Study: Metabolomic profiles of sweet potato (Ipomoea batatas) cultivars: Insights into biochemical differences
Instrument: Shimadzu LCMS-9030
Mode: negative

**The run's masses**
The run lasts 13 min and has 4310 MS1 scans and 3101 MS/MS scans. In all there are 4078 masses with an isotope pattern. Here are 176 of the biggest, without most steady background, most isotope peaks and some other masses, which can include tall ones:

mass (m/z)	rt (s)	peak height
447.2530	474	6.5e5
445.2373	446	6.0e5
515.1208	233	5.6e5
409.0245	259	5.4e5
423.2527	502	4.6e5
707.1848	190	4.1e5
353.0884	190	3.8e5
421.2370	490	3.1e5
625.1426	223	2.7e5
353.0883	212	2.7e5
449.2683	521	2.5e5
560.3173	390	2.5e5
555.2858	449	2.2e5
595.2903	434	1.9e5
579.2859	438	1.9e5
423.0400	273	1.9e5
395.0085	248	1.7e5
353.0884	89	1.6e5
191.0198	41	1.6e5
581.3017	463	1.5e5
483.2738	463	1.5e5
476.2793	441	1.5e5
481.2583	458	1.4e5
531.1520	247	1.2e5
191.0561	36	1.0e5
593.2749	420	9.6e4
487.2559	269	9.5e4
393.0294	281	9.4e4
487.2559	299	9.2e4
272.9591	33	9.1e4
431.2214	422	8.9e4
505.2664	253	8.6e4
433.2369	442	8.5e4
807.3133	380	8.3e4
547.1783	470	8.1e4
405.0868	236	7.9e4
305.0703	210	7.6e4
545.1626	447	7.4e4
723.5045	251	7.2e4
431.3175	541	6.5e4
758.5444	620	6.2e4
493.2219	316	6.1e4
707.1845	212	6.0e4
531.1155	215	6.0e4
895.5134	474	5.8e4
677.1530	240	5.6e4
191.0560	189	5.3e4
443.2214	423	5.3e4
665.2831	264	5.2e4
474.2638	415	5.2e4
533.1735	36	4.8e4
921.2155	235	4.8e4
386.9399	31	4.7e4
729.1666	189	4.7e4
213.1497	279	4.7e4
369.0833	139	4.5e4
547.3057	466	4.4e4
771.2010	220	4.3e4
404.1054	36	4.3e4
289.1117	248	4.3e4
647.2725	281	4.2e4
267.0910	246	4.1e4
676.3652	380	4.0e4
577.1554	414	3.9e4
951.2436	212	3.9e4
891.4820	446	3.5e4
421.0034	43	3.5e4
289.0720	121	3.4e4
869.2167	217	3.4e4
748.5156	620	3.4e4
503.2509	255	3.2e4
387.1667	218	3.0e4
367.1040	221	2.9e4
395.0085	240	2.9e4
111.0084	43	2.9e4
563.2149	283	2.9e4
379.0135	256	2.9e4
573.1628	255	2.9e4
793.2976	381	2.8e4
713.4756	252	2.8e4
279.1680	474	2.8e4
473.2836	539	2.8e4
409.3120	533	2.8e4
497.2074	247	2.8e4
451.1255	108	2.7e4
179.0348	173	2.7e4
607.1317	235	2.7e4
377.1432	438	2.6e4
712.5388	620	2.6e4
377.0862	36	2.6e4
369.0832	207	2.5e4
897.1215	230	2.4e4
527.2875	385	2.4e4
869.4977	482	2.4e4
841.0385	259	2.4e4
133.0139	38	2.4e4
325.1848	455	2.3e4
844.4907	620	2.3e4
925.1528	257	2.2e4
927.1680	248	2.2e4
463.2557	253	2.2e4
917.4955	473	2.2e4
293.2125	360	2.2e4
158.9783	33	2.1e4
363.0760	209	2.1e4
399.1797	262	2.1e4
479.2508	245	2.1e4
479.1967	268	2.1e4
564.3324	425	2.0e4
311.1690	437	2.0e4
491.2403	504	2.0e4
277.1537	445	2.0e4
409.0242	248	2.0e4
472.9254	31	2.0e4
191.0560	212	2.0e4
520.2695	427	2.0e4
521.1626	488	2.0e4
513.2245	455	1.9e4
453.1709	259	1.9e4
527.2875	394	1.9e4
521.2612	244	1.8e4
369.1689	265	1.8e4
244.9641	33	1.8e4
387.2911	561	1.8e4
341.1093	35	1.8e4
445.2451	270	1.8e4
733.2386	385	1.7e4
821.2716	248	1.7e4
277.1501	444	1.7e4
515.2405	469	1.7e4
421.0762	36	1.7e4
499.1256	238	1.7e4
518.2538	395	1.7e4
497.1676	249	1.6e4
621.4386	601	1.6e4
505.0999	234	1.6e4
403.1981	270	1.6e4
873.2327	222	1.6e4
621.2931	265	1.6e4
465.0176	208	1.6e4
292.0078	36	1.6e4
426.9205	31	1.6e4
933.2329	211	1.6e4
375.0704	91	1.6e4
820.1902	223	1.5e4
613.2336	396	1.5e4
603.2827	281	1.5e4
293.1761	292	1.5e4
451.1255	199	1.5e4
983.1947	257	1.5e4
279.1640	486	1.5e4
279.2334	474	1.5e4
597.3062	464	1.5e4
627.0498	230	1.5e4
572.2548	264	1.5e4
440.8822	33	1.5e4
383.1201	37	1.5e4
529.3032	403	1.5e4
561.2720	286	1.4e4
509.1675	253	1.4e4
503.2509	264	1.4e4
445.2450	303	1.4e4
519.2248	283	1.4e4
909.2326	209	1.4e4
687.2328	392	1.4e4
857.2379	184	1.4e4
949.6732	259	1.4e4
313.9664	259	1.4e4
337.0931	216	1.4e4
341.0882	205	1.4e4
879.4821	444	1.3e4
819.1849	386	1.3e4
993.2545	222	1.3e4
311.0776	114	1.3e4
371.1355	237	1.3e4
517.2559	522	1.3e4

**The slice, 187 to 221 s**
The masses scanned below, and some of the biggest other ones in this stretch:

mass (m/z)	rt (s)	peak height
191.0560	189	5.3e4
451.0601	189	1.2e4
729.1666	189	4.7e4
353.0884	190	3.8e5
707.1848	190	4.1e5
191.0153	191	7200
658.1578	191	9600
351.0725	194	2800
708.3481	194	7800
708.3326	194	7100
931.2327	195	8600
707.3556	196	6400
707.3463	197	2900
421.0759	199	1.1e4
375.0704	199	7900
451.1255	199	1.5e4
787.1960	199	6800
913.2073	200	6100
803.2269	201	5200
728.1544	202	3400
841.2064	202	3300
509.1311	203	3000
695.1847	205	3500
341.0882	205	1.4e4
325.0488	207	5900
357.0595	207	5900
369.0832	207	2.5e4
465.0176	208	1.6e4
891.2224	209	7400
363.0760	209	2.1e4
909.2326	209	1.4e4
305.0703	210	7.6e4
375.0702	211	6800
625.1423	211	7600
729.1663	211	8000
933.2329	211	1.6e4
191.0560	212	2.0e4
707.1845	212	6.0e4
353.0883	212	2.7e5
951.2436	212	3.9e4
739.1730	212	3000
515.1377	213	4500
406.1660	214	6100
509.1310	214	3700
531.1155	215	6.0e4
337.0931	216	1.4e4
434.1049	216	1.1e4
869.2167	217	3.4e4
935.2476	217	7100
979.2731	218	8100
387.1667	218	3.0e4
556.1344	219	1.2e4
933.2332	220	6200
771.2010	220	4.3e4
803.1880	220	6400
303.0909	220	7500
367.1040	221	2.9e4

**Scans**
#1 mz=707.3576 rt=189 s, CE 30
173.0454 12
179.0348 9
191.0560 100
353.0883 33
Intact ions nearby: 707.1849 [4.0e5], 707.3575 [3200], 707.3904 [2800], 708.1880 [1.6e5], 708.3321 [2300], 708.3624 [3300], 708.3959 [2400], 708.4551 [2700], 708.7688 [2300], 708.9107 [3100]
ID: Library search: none. No confident formula. Low-mass fragments fit 173.0454 C7H9O5-. The spectrum may be mixed.

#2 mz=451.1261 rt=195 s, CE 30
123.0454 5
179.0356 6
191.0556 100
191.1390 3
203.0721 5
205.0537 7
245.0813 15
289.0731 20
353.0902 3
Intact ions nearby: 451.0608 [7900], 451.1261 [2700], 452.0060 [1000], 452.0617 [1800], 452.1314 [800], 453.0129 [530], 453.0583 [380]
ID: Likely formula C21H24O11 ([M-H]-, ion C21H23O11-). (p = 0.98) Class: Flavonoids. The spectrum may be mixed.
Possible structures for C21H24O11 [M-H]- (probability): Catechin 7-O-glucopyranoside, OCC1OC(Oc2cc(O)c3c(c2)OC(c2ccc(O)c(O)c2)C(O)C3)C(O)C(O)C1O 0.22; Catechin-5-O-glucoside, OCC1OC(Oc2cc(O)cc3c2CC(O)C(c2ccc(O)c(O)c2)O3)C(O)C(O)C1O 0.10; Catechin 3-O-glucose, OCC1OC(OC2Cc3c(O)cc(O)cc3OC2c2ccc(O)c(O)c2)C(O)C(O)C1O 0.03; Catechin 3'-glucoside, OCC1OC(Oc2cc(C3Oc4cc(O)cc(O)c4CC3O)ccc2O)C(O)C(O)C1O 0.03; other 0.62
Peaks: m/z 245.0813 C14H13O4-; m/z 203.0721 C12H11O3-; m/z 191.0556 C7H11O6-; m/z 179.0356 C9H7O4-; m/z 123.0454 C7H7O2-

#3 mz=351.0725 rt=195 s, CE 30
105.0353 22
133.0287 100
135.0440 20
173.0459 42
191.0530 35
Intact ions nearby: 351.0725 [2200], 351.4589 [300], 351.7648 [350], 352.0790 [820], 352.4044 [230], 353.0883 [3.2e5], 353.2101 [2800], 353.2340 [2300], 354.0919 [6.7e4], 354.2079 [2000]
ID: [M-H]- of C16H16O9; a weak lead is Chlorogenoquinone (Not validated), O=C(C=CC1=CC(=O)C(=O)C=C1)OC1CC(O)(C(=O)O)CC(O)C1O or something close to it. (p = 0.61). Class: Organooxygen compounds.
Possible structures for C16H16O9 [M-H]- (probability): Chlorogenoquinone (Not validated), O=C(C=CC1=CC(=O)C(=O)C=C1)OC1CC(O)(C(=O)O)CC(O)C1O 0.18; other 0.82
Peaks: m/z 173.0459 C7H9O5-; m/z 135.0440 C8H7O2-; m/z 133.0287 C8H5O2-; m/z 105.0353 C7H5O-

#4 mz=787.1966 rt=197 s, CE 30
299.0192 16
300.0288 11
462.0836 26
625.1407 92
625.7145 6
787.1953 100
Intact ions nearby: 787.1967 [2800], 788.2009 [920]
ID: [M-H]- of C33H40O22; a weak lead is O=c1c(OC2OC(CO)C(O)C(O)C2OC2OC(CO)C(O)C(O)C2O)c(-c2ccc(O)c(O)c2)oc2cc(OC3OC(CO)C(O)C(O)C3O)cc(O)c12 or something close to it. (p = 0.52). Class: Flavonoids.
Possible structures for C33H40O22 [M-H]- (probability): O=c1c(OC2OC(CO)C(O)C(O)C2OC2OC(CO)C(O)C(O)C2O)c(-c2ccc(O)c(O)c2)oc2cc(OC3OC(CO)C(O)C(O)C3O)cc(O)c12 0.21; Herbacetin-3-sophoroside-8--glucoside, O=c1c(OC2OC(CO)C(O)C(O)C2OC2OC(CO)C(O)C(O)C2O)c(-c2ccc(O)cc2)oc2c(OC3OC(CO)C(O)C(O)C3O)c(O)cc(O)c12 0.09; O=c1c(OC2OC(CO)C(OC3OC(CO)C(O)C(O)C3O)C(O)C2O)c(-c2ccc(O)c(O)c2)oc2cc(OC3OC(CO)C(O)C(O)C3O)cc(O)c12 0.03; other 0.67
Peaks: m/z 787.1953 precursor; m/z 625.1407 C27H29O17-

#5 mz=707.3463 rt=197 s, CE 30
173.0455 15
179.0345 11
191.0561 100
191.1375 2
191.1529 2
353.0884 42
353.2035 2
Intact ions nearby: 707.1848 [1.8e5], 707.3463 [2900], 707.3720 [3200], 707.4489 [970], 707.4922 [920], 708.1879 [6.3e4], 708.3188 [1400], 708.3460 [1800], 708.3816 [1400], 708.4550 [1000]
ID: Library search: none. Candidate ion formulas, none certain: C41H47N4O7-, score 0.34. Low-mass fragments fit 173.0455 C7H9O5-. The spectrum may be mixed.

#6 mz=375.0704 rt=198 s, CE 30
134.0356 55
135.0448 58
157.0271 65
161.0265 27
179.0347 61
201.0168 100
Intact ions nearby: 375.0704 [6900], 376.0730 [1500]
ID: [M+Na-2H]- of C16H18O9, probably Chlorogenic Acid, O=C(C=Cc1ccc(O)c(O)c1)OC1CC(O)(C(=O)O)CC(O)C1O. (p = 0.80). Class: Cinnamic acids and derivatives. This ion alone may not settle the call.
Peaks: m/z 201.0168 C9H6NaO4-; m/z 179.0347 C9H7O4- caffeate; m/z 157.0271 C8H6NaO2-; m/z 135.0448 C8H7O2- (*C=Cc1ccc(O)c(O)c1)

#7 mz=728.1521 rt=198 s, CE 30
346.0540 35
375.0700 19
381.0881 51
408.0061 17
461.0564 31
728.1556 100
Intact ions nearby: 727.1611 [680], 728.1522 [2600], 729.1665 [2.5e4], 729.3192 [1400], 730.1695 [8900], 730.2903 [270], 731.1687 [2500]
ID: Tentative composition C23H36N7O14P2S-. (p = 0.64).
Possible structures for C23H37N7O14P2S [M-H]- (probability): 3'-dephospho-acetyl-coenzyme A, CC(=O)SCCNC(=O)CCNC(=O)C(O)C(C)(C)COP(=O)(O)OP(=O)(O)OCC1OC(n2cnc3c(N)ncnc32)C(O)C1O 0.43; other 0.57

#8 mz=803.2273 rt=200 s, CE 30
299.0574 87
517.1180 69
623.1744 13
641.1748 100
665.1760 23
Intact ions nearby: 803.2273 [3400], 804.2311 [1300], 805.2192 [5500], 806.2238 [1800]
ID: Tentative composition C34H43O22-.

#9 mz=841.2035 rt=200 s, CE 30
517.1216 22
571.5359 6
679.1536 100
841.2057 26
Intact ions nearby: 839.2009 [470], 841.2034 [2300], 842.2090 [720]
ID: Tentative composition C36H41O23-. A better scan would help confirm this.

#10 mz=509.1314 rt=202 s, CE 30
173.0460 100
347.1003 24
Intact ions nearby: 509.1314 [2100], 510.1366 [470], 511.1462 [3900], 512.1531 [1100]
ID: Ion formula C23H25O13-; adduct and structure open. (p = 0.97).
Peaks: m/z 173.0460 C7H9O5-

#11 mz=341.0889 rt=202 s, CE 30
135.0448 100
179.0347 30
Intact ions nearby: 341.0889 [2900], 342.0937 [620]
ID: [M-H]- of C15H18O9; probably Caffeic acid hexoside, O=C(C=Cc1ccc(O)c(O)c1)OC1OC(CO)C(O)C(O)C1O or a near isomer. (p = 0.81).
Possible structures for C15H18O9 [M-H]- (probability): Caffeic acid hexoside, O=C(C=Cc1ccc(O)c(O)c1)OC1OC(CO)C(O)C(O)C1O 0.13; O=C(C=Cc1ccc(O)c(O)c1)OC1C(O)C(O)C(O)C(O)C1O 0.05; O=CC(OC(=O)C=Cc1ccc(O)c(O)c1)C(O)C(O)C(O)CO 0.05; Glucocaffeic acid, O=C(O)C=Cc1ccc(OC2OC(CO)C(O)C(O)C2O)c(O)c1 0.04; Caffeic acid 3-glucoside, O=C(O)C=Cc1ccc(O)c(OC2OC(CO)C(O)C(O)C2O)c1 0.03; other 0.70
Peaks: m/z 179.0347 C9H7O4-; m/z 135.0448 C8H7O2-

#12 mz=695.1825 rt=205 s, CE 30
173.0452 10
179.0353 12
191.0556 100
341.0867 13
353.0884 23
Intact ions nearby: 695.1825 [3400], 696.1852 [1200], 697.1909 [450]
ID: Likely formula C31H36O18 ([M-H]-, ion C31H35O18-). (p = 0.78).
Peaks: m/z 353.0884 C16H17O9-; m/z 341.0867 C15H17O9-; m/z 191.0556 C7H11O6-; m/z 179.0353 C9H7O4-; m/z 173.0452 C7H9O5-

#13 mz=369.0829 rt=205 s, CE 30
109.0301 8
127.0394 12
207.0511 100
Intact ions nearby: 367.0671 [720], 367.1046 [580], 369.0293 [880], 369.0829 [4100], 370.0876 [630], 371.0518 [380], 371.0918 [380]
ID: Likely formula C16H18O10 ([M-H]-, ion C16H17O10-). (p = 1.00).
Possible structures for C16H18O10 [M-H]- (probability): O=C(C=Cc1ccc(O)c(O)c1)OC1CC(O)(C(=O)O)C(O)C(O)C1O 0.12; O=C(C=Cc1ccc(O)c(O)c1)OC1C(O)C(O)CC(O)(C(=O)O)C1O (in silico) 0.06; other 0.82
Peaks: m/z 207.0511 C7H11O7-; m/z 127.0394 C6H7O3-; m/z 109.0301 C6H5O2-

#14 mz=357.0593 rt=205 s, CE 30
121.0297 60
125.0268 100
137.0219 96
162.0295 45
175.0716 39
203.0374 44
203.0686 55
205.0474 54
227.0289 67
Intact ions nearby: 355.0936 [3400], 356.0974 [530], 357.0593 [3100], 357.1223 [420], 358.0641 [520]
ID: Ion formula C16H14NaO8-; adduct and structure open. This ion alone may not settle the call.

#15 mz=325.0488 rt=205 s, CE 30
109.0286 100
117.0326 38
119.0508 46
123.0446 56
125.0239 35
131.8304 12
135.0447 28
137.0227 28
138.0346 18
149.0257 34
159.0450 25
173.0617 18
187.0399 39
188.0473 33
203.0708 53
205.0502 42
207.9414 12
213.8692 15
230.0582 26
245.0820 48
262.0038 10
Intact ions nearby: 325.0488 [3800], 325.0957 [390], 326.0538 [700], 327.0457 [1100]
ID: [M+Cl]- of C15H14O6; a weak lead is epicatechin, Oc1cc(O)c2c(c1)OC(c1ccc(O)c(O)c1)C(O)C2 or something close to it. (p = 0.57).
Possible structures for C15H14O6 [M+Cl]- (probability): epicatechin, Oc1cc(O)c2c(c1)OC(c1ccc(O)c(O)c1)C(O)C2 0.33; other 0.67
Peaks: m/z 262.0038 C13H7ClO4-•; m/z 245.0820 C14H13O4-; m/z 230.0582 C13H10O4-•; m/z 205.0502 C11H9O4-; m/z 203.0708 C12H11O3-; m/z 188.0473 C11H8O3-•; m/z 187.0399 C11H7O3-; m/z 159.0450 C10H7O2-; m/z 135.0447 C8H7O2-; m/z 125.0239 C6H5O3-; m/z 123.0446 C7H7O2-; m/z 119.0508 C8H7O-; m/z 109.0286 C6H5O2-

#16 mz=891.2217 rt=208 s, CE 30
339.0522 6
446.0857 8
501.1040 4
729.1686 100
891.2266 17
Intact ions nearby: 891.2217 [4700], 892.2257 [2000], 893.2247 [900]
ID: Likely formula C40H44O23 ([M-H]-, ion C40H43O23-). (p = 0.75). Class: Flavonoids.
Peaks: m/z 891.2266 precursor; m/z 729.1686 C34H33O18-; m/z 501.1040 C24H21O12-

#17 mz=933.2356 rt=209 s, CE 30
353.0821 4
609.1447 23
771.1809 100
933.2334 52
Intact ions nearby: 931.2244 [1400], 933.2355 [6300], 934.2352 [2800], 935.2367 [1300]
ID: Tentative composition C42H45O24-.

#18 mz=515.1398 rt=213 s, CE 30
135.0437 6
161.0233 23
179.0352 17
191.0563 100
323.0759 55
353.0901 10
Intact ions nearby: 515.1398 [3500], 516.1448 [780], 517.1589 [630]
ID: Tentative composition C22H27O14-. A better scan would help confirm this. (p = 0.78).
Peaks: m/z 323.0759 C15H15O8-; m/z 191.0563 C7H11O6-; m/z 179.0352 C9H7O4-; m/z 161.0233 C9H5O3-

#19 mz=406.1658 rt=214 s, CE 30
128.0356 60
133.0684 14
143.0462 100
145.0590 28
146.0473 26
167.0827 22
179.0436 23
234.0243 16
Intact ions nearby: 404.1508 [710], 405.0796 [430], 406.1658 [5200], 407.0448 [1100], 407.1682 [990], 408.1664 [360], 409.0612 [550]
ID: [M-H]- of C16H29N3O7S; a weak lead is CCCCCC(O)SCC(NC(=O)CCC(N)C(=O)O)C(=O)NCC(=O)O or something close to it. (p = 0.51).
Peaks: m/z 167.0827 C8H11N2O2-; m/z 143.0462 C5H7N2O3-; m/z 133.0684 C6H13OS-; m/z 128.0356 C5H6NO3-

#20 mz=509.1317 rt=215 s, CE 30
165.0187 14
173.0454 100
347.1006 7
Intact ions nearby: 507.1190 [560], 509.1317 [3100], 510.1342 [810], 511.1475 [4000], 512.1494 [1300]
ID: Ion formula C23H25O13-; adduct and structure open. (p = 0.97).
Peaks: m/z 173.0454 C7H9O5-; m/z 165.0187 C8H5O4-

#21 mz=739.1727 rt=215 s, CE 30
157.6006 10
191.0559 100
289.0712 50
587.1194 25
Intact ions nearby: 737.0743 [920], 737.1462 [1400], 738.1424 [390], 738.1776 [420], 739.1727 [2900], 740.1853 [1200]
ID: Tentative composition C32H35O20-. This ion alone may not settle the call. (p = 0.58).
Peaks: m/z 587.1194 C31H23O12-; m/z 289.0712 C15H13O6-; m/z 191.0559 C7H11O6-

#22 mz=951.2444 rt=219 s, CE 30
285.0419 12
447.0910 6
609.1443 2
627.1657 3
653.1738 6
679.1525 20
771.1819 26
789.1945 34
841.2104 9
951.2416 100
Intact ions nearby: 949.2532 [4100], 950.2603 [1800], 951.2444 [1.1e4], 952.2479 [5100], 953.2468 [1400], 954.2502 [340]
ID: Tentative composition C42H47O25-.

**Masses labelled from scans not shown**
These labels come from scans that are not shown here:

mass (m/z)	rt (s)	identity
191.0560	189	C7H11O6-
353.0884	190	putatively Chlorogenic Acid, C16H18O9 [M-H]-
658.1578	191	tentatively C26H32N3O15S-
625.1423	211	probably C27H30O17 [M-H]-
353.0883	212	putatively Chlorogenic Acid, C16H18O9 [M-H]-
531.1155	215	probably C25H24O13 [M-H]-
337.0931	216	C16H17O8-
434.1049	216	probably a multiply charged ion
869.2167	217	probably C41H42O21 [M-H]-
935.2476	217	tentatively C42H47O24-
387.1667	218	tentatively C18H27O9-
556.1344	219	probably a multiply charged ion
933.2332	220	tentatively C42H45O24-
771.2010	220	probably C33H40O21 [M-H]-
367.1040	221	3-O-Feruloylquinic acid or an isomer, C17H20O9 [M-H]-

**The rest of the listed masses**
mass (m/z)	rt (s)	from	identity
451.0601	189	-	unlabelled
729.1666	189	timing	probably [2M+Na-2H]- of the molecule that gives 353.0884 (putatively Chlorogenic Acid)
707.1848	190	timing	probably [2M-H]- of the molecule that gives 353.0884 (putatively Chlorogenic Acid)
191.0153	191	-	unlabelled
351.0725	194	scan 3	tentatively Chlorogenoquinone (Not validated) or an isomer, C16H16O9 [M-H]-
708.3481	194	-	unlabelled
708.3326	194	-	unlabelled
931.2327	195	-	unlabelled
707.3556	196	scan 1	unlabelled
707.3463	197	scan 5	unlabelled
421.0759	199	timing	probably [M-H+HCOONa]- of the molecule that gives 375.0704 (likely Chlorogenic Acid)
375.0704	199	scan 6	likely Chlorogenic Acid, C16H18O9 [M+Na-2H]-
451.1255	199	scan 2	probably C21H24O11 [M-H]- (the spectrum may be mixed)
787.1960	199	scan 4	tentatively O=c1c(OC2OC(CO)C(O)C(O)C2OC2OC(CO)C(O)C(O)C2O)c(-c2ccc(O)c(O)c2)oc2cc(OC3OC(CO)C(O)C(O)C3O)cc(O)c12 or an isomer, C33H40O22 [M-H]-
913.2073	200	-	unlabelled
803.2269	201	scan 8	tentatively C34H43O22-
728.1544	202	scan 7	tentatively C23H36N7O14P2S-
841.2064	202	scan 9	tentatively C36H41O23-
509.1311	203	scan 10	C23H25O13-
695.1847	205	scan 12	probably C31H36O18 [M-H]-
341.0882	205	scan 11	likely Caffeic acid hexoside or an isomer, C15H18O9 [M-H]-
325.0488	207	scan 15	tentatively epicatechin or an isomer, C15H14O6 [M+Cl]-
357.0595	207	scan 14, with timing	probably [M-H+HCOONa]- of the molecule that gives 325.0488 (tentatively epicatechin or an isomer)
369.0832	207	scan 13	probably C16H18O10 [M-H]-
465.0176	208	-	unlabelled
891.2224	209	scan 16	probably C40H44O23 [M-H]-
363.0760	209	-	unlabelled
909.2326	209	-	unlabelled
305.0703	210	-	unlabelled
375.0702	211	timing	probably [M+Na-2H]- of the molecule that gives 353.0883 (putatively Chlorogenic Acid)
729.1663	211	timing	probably [2M+Na-2H]- of the molecule that gives 353.0883 (putatively Chlorogenic Acid)
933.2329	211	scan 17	tentatively C42H45O24-
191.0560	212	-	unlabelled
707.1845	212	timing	probably [2M-H]- of the molecule that gives 353.0883 (putatively Chlorogenic Acid)
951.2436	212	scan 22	tentatively C42H47O25-
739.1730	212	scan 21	tentatively C32H35O20-
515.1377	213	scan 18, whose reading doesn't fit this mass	unlabelled
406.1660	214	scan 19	tentatively CCCCCC(O)SCC(NC(=O)CCC(N)C(=O)O)C(=O)NCC(=O)O or an isomer, C16H29N3O7S [M-H]-
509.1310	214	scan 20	C23H25O13-
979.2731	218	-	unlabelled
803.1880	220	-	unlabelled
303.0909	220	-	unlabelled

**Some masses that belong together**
- At 190 s, 3 masses probably come from one molecule, putatively Chlorogenic Acid (C16H18O9): 353.0884 [M-H]-, 707.1848 [2M-H]- and 729.1666 [2M+Na-2H]-.
- At 199 s, 2 masses probably come from one molecule, likely Chlorogenic Acid (C16H18O9): 375.0704 [M+Na-2H]- and 421.0759 [M-H+HCOONa]-.
- At 207 s, 2 masses probably come from one molecule, tentatively epicatechin or an isomer (C15H14O6): 325.0488 [M+Cl]- and 357.0595 [M-H+HCOONa]-.
- At 212 s, 4 masses probably come from one molecule, putatively Chlorogenic Acid (C16H18O9): 353.0883 [M-H]-, 375.0702 [M+Na-2H]-, 707.1845 [2M-H]- and 729.1663 [2M+Na-2H]-.